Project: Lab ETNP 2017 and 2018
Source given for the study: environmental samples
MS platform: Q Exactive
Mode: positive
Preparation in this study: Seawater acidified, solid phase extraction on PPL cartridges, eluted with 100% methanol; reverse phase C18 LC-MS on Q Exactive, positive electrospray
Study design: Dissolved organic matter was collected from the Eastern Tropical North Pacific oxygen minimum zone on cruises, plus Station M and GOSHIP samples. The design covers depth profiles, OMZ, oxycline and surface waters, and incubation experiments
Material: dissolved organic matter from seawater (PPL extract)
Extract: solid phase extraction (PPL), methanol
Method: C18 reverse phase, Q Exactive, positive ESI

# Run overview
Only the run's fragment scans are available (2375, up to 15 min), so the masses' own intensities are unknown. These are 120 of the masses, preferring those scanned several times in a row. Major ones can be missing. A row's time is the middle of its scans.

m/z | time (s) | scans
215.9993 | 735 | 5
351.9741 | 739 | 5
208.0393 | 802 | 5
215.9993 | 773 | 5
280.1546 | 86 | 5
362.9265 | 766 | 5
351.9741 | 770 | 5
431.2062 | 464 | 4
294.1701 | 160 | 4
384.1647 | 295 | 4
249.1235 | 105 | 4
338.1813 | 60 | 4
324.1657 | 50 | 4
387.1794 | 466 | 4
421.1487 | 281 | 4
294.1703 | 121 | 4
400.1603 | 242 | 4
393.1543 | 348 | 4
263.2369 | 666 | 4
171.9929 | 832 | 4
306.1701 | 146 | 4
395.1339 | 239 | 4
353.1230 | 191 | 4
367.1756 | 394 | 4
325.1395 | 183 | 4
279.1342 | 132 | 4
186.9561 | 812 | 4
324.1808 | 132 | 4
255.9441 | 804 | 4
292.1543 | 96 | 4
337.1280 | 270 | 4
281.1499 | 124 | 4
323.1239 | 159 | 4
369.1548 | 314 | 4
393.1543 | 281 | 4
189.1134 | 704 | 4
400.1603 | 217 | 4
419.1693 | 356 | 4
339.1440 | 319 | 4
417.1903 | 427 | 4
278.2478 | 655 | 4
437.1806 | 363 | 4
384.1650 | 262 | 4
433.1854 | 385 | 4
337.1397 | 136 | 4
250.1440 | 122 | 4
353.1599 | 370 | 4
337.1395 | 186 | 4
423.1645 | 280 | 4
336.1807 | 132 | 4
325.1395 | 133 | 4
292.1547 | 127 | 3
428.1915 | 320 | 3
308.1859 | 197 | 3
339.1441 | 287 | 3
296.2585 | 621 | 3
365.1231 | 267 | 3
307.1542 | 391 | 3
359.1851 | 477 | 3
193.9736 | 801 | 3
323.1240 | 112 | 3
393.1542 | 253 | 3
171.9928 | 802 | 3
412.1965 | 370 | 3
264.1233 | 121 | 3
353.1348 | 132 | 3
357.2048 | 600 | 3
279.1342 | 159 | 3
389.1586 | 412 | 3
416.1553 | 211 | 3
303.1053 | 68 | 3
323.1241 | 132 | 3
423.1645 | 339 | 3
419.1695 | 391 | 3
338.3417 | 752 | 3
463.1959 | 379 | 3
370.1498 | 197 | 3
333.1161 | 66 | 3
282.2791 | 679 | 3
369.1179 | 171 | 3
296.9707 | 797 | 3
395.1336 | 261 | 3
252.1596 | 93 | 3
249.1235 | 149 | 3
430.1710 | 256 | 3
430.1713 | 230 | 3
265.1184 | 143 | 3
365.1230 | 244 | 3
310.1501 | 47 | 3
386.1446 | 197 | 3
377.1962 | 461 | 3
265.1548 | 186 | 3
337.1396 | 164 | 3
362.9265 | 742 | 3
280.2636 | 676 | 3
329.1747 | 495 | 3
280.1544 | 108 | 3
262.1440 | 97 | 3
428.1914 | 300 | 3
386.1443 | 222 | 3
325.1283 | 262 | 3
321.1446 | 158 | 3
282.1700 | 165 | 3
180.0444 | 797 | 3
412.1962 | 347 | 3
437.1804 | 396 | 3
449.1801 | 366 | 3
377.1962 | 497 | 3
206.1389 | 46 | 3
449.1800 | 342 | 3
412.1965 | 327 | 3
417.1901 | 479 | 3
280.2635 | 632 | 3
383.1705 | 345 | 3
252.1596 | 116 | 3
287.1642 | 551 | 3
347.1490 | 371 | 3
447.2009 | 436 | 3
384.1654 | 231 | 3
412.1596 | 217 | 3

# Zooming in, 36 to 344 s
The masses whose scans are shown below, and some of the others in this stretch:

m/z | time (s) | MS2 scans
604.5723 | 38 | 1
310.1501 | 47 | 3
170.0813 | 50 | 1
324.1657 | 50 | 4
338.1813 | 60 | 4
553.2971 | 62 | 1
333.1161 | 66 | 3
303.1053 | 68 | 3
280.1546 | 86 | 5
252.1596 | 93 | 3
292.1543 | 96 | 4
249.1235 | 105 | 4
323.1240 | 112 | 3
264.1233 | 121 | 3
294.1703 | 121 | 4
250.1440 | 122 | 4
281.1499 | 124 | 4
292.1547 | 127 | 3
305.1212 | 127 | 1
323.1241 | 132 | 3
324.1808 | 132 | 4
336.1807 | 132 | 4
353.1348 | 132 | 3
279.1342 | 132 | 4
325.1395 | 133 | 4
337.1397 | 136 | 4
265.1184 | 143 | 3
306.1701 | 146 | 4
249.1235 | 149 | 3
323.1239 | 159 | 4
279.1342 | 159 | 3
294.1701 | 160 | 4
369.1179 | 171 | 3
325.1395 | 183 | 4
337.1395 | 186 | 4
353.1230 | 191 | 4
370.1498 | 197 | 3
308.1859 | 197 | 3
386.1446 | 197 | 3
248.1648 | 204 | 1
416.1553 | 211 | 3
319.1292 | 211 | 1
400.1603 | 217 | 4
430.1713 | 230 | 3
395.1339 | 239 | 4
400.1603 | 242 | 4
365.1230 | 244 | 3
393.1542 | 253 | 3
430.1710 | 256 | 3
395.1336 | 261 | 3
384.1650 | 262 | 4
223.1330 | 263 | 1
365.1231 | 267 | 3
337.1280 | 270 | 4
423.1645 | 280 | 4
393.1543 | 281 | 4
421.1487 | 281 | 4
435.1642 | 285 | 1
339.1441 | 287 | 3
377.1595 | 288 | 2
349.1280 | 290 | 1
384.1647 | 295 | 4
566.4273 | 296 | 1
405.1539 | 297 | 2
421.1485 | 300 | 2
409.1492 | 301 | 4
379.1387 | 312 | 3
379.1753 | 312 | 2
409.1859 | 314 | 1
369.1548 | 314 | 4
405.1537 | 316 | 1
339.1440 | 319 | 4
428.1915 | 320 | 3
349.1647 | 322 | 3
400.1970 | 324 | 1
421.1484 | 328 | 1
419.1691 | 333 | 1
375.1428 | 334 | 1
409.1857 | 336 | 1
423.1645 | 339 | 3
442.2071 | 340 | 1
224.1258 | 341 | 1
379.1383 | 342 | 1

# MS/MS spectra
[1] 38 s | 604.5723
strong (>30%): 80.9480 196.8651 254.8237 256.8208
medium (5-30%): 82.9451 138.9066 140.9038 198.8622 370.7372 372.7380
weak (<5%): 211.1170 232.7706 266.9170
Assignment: Reads as inorganic or metal-containing ion.

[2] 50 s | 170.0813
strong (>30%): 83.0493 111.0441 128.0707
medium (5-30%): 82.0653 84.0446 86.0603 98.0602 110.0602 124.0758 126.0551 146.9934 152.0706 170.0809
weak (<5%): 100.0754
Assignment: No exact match. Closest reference: 2-Acetamidophenol, CC(=O)Nc1ccccc1O ([M+H]+ 152.0706), shifted by +18.0106 (+H2O). (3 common, 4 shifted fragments) That gives C8H12NO3+. The scaffold is a hypothesis.

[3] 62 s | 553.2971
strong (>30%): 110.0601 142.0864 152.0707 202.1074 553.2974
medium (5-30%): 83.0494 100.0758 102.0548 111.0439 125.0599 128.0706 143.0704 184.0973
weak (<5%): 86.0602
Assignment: Candidate ion formulas, none certain: C24H45N2O12+ 0.48. Fragments with one fitting formula: 152.0707 C8H10NO2+, 142.0864 C7H12NO2+, 128.0706 C6H10NO2+, 110.0601 C6H8NO+, 100.0758 C5H10NO+.

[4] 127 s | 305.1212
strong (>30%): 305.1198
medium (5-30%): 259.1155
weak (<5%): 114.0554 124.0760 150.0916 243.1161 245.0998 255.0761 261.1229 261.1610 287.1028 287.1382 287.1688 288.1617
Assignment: Tentative composition C11H22NaO8+.
Chance of each structure for C11H22O8 [M+Na]+: O=C(O)C(O)COCCOCCOCCOCCO (in silico) 16%; something else 84%

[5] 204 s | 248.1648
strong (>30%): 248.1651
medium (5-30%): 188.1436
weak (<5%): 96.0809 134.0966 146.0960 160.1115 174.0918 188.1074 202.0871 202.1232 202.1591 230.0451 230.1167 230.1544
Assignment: The ion is C15H22NO2+.

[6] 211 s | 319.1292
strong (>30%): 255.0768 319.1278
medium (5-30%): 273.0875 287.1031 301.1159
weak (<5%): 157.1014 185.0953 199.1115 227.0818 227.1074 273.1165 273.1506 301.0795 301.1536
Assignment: Tentative composition C16H19N2O5+.

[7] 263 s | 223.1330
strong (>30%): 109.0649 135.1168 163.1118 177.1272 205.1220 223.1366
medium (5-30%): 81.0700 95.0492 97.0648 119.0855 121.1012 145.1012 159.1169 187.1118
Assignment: Level 3: related to the [M+H]+ ion of Rupestonic acid, C=C(C(=O)O)C1CCC(C)C2CC(=O)C(C)=C2C1, with -C2H2 (-26.0157 Da). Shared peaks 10, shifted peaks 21. So [M+H]+ of C13H18O3. The link is tentative.

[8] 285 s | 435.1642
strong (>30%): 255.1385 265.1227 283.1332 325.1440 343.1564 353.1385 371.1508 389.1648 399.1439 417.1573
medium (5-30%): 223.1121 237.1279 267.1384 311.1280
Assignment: Neutral losses: 2 H2O to 399.1439.

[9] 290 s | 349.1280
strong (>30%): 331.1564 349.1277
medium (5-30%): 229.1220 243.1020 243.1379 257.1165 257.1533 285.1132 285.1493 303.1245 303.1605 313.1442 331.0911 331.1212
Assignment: Tentative composition C18H21O7+.

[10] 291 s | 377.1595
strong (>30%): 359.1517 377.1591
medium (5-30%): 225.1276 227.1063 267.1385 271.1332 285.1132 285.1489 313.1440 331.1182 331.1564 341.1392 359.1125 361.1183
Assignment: C20H25O7+; most likely C20H24O7 as [M+H]+. No structure assigned.
Chance of each structure for C20H24O7 [M+H]+: Ailanthone, C=C1C(O)C2(O)OCC34C(CC5C(C)=CC(=O)C(O)C5(C)C23)OC(=O)CC14 7%; CC1C(=O)OC2CC34C5CC(C(C)(C)C)C36CC(=O)OC6OC4(C(=O)O5)C21 5%; Shinjudilactone, CC1=CC(=O)C(O)C2(C)C1CC1OC(=O)CC3C(C)C4(O)C(=O)OCC13C42 5%; something else 83%

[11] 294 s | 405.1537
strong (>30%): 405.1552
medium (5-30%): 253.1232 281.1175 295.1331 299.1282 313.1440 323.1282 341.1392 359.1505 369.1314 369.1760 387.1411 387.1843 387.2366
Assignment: Reads as calcium adduct ion (CaC15H29N2O8+).

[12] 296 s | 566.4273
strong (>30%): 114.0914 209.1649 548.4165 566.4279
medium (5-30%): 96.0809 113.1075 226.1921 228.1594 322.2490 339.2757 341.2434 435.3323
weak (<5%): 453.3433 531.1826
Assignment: [M+H]+ of C30H55N5O5; best candidate, uncertain: O=C1CCCCCNC(=O)CCCCCNC(=O)CCCCCNC(=O)CCCCCNC(=O)CCCCCN1.
Chance of each structure for C30H55N5O5 [M+H]+: O=C1CCCCCNC(=O)CCCCCNC(=O)CCCCCNC(=O)CCCCCNC(=O)CCCCCN1 58%; something else 42%

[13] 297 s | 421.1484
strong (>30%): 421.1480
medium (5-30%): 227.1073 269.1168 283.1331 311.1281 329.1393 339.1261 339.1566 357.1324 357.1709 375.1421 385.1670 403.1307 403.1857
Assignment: The ion is C21H25O9+.

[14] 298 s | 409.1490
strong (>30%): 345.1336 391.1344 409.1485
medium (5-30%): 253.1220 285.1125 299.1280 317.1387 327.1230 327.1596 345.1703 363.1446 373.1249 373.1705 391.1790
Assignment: Tentatively Eurycomanone, C=C1C(O)C2(O)OCC34C(CC5C(C)=CC(=O)C(O)C5(C)C23)OC(=O)C(O)C14O or a related isomer (C20H24O9, [M+H]+).
Chance of each structure for C20H24O9 [M+H]+: Eurycomanone, C=C1C(O)C2(O)OCC34C(CC5C(C)=CC(=O)C(O)C5(C)C23)OC(=O)C(O)C14O 19%; CC1C(=O)OC2C(O)C34C5CC(C(C)(C)C)C36CC(=O)OC6OC4(C(=O)O5)C12O 9%; CC1=CC(=O)C(O)C2(C)C1CC1OC(=O)C(O)C3(O)C(C)C4(O)C(=O)OCC13C42 7%; something else 65%

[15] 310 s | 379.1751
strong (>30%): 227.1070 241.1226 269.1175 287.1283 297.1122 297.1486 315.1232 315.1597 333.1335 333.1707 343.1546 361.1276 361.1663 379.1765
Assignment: C20H27O7+; most likely C20H26O7 as [M+H]+. No structure assigned.

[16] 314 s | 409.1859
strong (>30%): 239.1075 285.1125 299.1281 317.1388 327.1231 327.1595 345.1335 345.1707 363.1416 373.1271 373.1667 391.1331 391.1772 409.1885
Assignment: C21H29O8+; most likely C21H28O8 as [M+H]+. No structure assigned.

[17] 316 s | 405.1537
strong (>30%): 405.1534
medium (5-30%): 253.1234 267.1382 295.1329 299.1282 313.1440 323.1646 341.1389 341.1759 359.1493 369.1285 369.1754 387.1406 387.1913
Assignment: Reads as calcium adduct ion (CaC15H29N2O8+).

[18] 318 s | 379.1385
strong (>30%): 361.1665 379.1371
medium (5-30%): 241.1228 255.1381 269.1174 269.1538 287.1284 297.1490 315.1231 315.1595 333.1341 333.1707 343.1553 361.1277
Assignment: Tentative composition C19H23O8+.

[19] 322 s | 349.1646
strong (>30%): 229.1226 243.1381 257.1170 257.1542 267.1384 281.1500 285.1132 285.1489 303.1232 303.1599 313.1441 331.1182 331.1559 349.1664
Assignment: C19H25O6+; most likely C19H24O6 as [M+H]+. No structure assigned.

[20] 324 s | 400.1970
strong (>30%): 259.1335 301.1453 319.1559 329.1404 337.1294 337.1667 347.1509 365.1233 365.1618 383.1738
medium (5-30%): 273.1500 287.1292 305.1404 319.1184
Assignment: The ion is C19H30NO8+. A better scan would help confirm this.

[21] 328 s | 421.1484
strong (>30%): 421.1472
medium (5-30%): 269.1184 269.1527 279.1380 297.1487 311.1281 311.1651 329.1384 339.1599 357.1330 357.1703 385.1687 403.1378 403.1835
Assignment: Tentative composition C21H25O9+. A better scan would help confirm this.

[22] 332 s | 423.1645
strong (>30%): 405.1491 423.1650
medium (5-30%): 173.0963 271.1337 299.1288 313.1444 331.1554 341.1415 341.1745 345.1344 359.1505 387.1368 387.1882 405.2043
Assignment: C21H27O9+; most likely C21H26O9 as [M+H]+. No structure assigned. Class: Prenol lipids.

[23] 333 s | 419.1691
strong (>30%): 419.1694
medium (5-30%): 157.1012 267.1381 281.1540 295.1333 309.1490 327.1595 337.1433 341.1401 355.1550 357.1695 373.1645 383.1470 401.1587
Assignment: The ion is C22H27O8+.

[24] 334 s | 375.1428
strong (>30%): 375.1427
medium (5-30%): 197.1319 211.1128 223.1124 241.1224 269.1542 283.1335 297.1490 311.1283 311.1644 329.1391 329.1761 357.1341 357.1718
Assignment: Tentative composition C20H23O7+. This ion alone may not settle the call.

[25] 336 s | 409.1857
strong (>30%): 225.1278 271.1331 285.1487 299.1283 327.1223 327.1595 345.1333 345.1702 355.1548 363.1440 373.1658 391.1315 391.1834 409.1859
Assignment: C21H29O8+; most likely C21H28O8 as [M+H]+. No structure assigned.

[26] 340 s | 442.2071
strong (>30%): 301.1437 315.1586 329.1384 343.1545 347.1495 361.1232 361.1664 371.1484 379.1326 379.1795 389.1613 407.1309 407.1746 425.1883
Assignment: C21H32NO9+; most likely C21H28O9 as [M+NH4]+. No structure assigned.

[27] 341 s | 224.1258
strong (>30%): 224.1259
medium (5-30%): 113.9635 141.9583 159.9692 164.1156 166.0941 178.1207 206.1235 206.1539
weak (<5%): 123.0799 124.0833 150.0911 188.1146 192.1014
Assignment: The ion is C10H19NNaO3+. This ion alone may not settle the call.

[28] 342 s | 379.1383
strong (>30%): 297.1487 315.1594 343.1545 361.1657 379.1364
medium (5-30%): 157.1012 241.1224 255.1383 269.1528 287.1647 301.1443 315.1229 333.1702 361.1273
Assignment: Neutral losses: H2O to 361.1273, CH2O2 + H2O to 315.1229. Fragments with one fitting formula: 157.1012 C12H13+.

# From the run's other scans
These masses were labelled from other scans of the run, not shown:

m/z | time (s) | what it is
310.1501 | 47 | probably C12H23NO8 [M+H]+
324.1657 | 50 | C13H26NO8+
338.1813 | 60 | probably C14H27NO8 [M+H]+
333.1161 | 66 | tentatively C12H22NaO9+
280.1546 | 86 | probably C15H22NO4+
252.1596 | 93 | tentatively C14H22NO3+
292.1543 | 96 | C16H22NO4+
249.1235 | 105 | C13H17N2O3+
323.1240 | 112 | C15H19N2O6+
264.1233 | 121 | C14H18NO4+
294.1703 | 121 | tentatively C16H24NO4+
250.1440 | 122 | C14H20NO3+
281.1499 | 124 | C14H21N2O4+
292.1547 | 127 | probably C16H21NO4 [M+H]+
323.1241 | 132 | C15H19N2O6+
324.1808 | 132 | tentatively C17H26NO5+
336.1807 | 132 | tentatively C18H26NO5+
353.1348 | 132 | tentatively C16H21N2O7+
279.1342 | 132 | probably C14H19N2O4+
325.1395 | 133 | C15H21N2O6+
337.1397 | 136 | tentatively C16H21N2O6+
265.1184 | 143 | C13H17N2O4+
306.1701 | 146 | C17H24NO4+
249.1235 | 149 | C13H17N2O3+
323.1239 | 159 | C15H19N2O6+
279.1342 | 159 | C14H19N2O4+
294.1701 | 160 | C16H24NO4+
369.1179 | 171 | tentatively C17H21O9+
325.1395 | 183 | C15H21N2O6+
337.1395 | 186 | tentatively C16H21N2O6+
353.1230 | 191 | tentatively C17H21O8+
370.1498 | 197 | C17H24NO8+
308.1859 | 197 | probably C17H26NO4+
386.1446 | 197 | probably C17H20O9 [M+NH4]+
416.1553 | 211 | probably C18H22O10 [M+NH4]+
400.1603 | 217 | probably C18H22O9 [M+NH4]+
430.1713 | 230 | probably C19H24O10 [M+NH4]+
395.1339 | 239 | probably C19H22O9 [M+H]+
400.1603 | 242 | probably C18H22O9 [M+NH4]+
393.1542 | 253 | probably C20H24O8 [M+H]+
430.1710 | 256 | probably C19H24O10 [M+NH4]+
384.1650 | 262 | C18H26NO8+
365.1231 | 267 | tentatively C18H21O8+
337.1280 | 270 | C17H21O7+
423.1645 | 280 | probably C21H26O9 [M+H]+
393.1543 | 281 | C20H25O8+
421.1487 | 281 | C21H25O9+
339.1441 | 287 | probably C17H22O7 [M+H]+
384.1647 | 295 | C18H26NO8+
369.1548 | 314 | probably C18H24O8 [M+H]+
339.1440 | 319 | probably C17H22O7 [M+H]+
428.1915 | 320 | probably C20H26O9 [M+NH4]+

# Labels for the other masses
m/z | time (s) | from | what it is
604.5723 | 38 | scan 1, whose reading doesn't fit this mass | unlabelled
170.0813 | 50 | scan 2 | C8H12NO3+
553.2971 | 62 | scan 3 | unlabelled
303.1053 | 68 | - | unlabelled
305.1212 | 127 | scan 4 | tentatively C11H22NaO8+
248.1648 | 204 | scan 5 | C15H22NO2+
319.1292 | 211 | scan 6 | tentatively C16H19N2O5+
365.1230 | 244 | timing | probably [M+H-H2O]+ of the molecule that gives 400.1603 (C18H22O9)
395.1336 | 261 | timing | probably [M+H-H2O]+ of the molecule that gives 430.1710 (C19H24O10)
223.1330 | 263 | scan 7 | probably C13H18O3 [M+H]+
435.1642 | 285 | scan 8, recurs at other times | unlabelled (perhaps background, or a peak's tail)
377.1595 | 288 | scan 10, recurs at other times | probably C20H24O7 [M+H]+ (perhaps background, or a peak's tail)
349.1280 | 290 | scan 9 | tentatively C18H21O7+
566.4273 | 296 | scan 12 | tentatively O=C1CCCCCNC(=O)CCCCCNC(=O)CCCCCNC(=O)CCCCCNC(=O)CCCCCN1, C30H55N5O5 [M+H]+, usually a lab contaminant
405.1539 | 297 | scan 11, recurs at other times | probably a calcium adduct ion (perhaps background, or a peak's tail)
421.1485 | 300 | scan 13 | C21H25O9+
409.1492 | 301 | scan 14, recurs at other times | tentatively Eurycomanone or an isomer, C20H24O9 [M+H]+ (perhaps background, or a peak's tail)
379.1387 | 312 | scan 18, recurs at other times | tentatively C19H23O8+ (perhaps background, or a peak's tail)
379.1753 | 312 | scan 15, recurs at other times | probably C20H26O7 [M+H]+ (perhaps background, or a peak's tail)
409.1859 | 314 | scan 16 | probably C21H28O8 [M+H]+
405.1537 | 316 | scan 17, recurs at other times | probably a calcium adduct ion (perhaps background, or a peak's tail)
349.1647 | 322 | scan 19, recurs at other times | probably C19H24O6 [M+H]+ (perhaps background, or a peak's tail)
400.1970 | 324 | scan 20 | probably C19H30NO8+
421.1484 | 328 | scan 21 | tentatively C21H25O9+
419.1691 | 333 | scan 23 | C22H27O8+
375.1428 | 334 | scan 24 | tentatively C20H23O7+
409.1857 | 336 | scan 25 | probably C21H28O8 [M+H]+
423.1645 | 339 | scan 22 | probably C21H26O9 [M+H]+
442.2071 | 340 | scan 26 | probably C21H28O9 [M+NH4]+
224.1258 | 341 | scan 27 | probably C10H19NNaO3+
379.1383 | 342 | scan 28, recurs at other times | unlabelled (perhaps background, or a peak's tail)

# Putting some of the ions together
- At 242 s, 2 masses probably come from one molecule, C18H22O9: 400.1603 [M+NH4]+ and 365.1230 [M+H-H2O]+.
- At 256 s, 2 masses probably come from one molecule, C19H24O10: 430.1710 [M+NH4]+ and 395.1336 [M+H-H2O]+.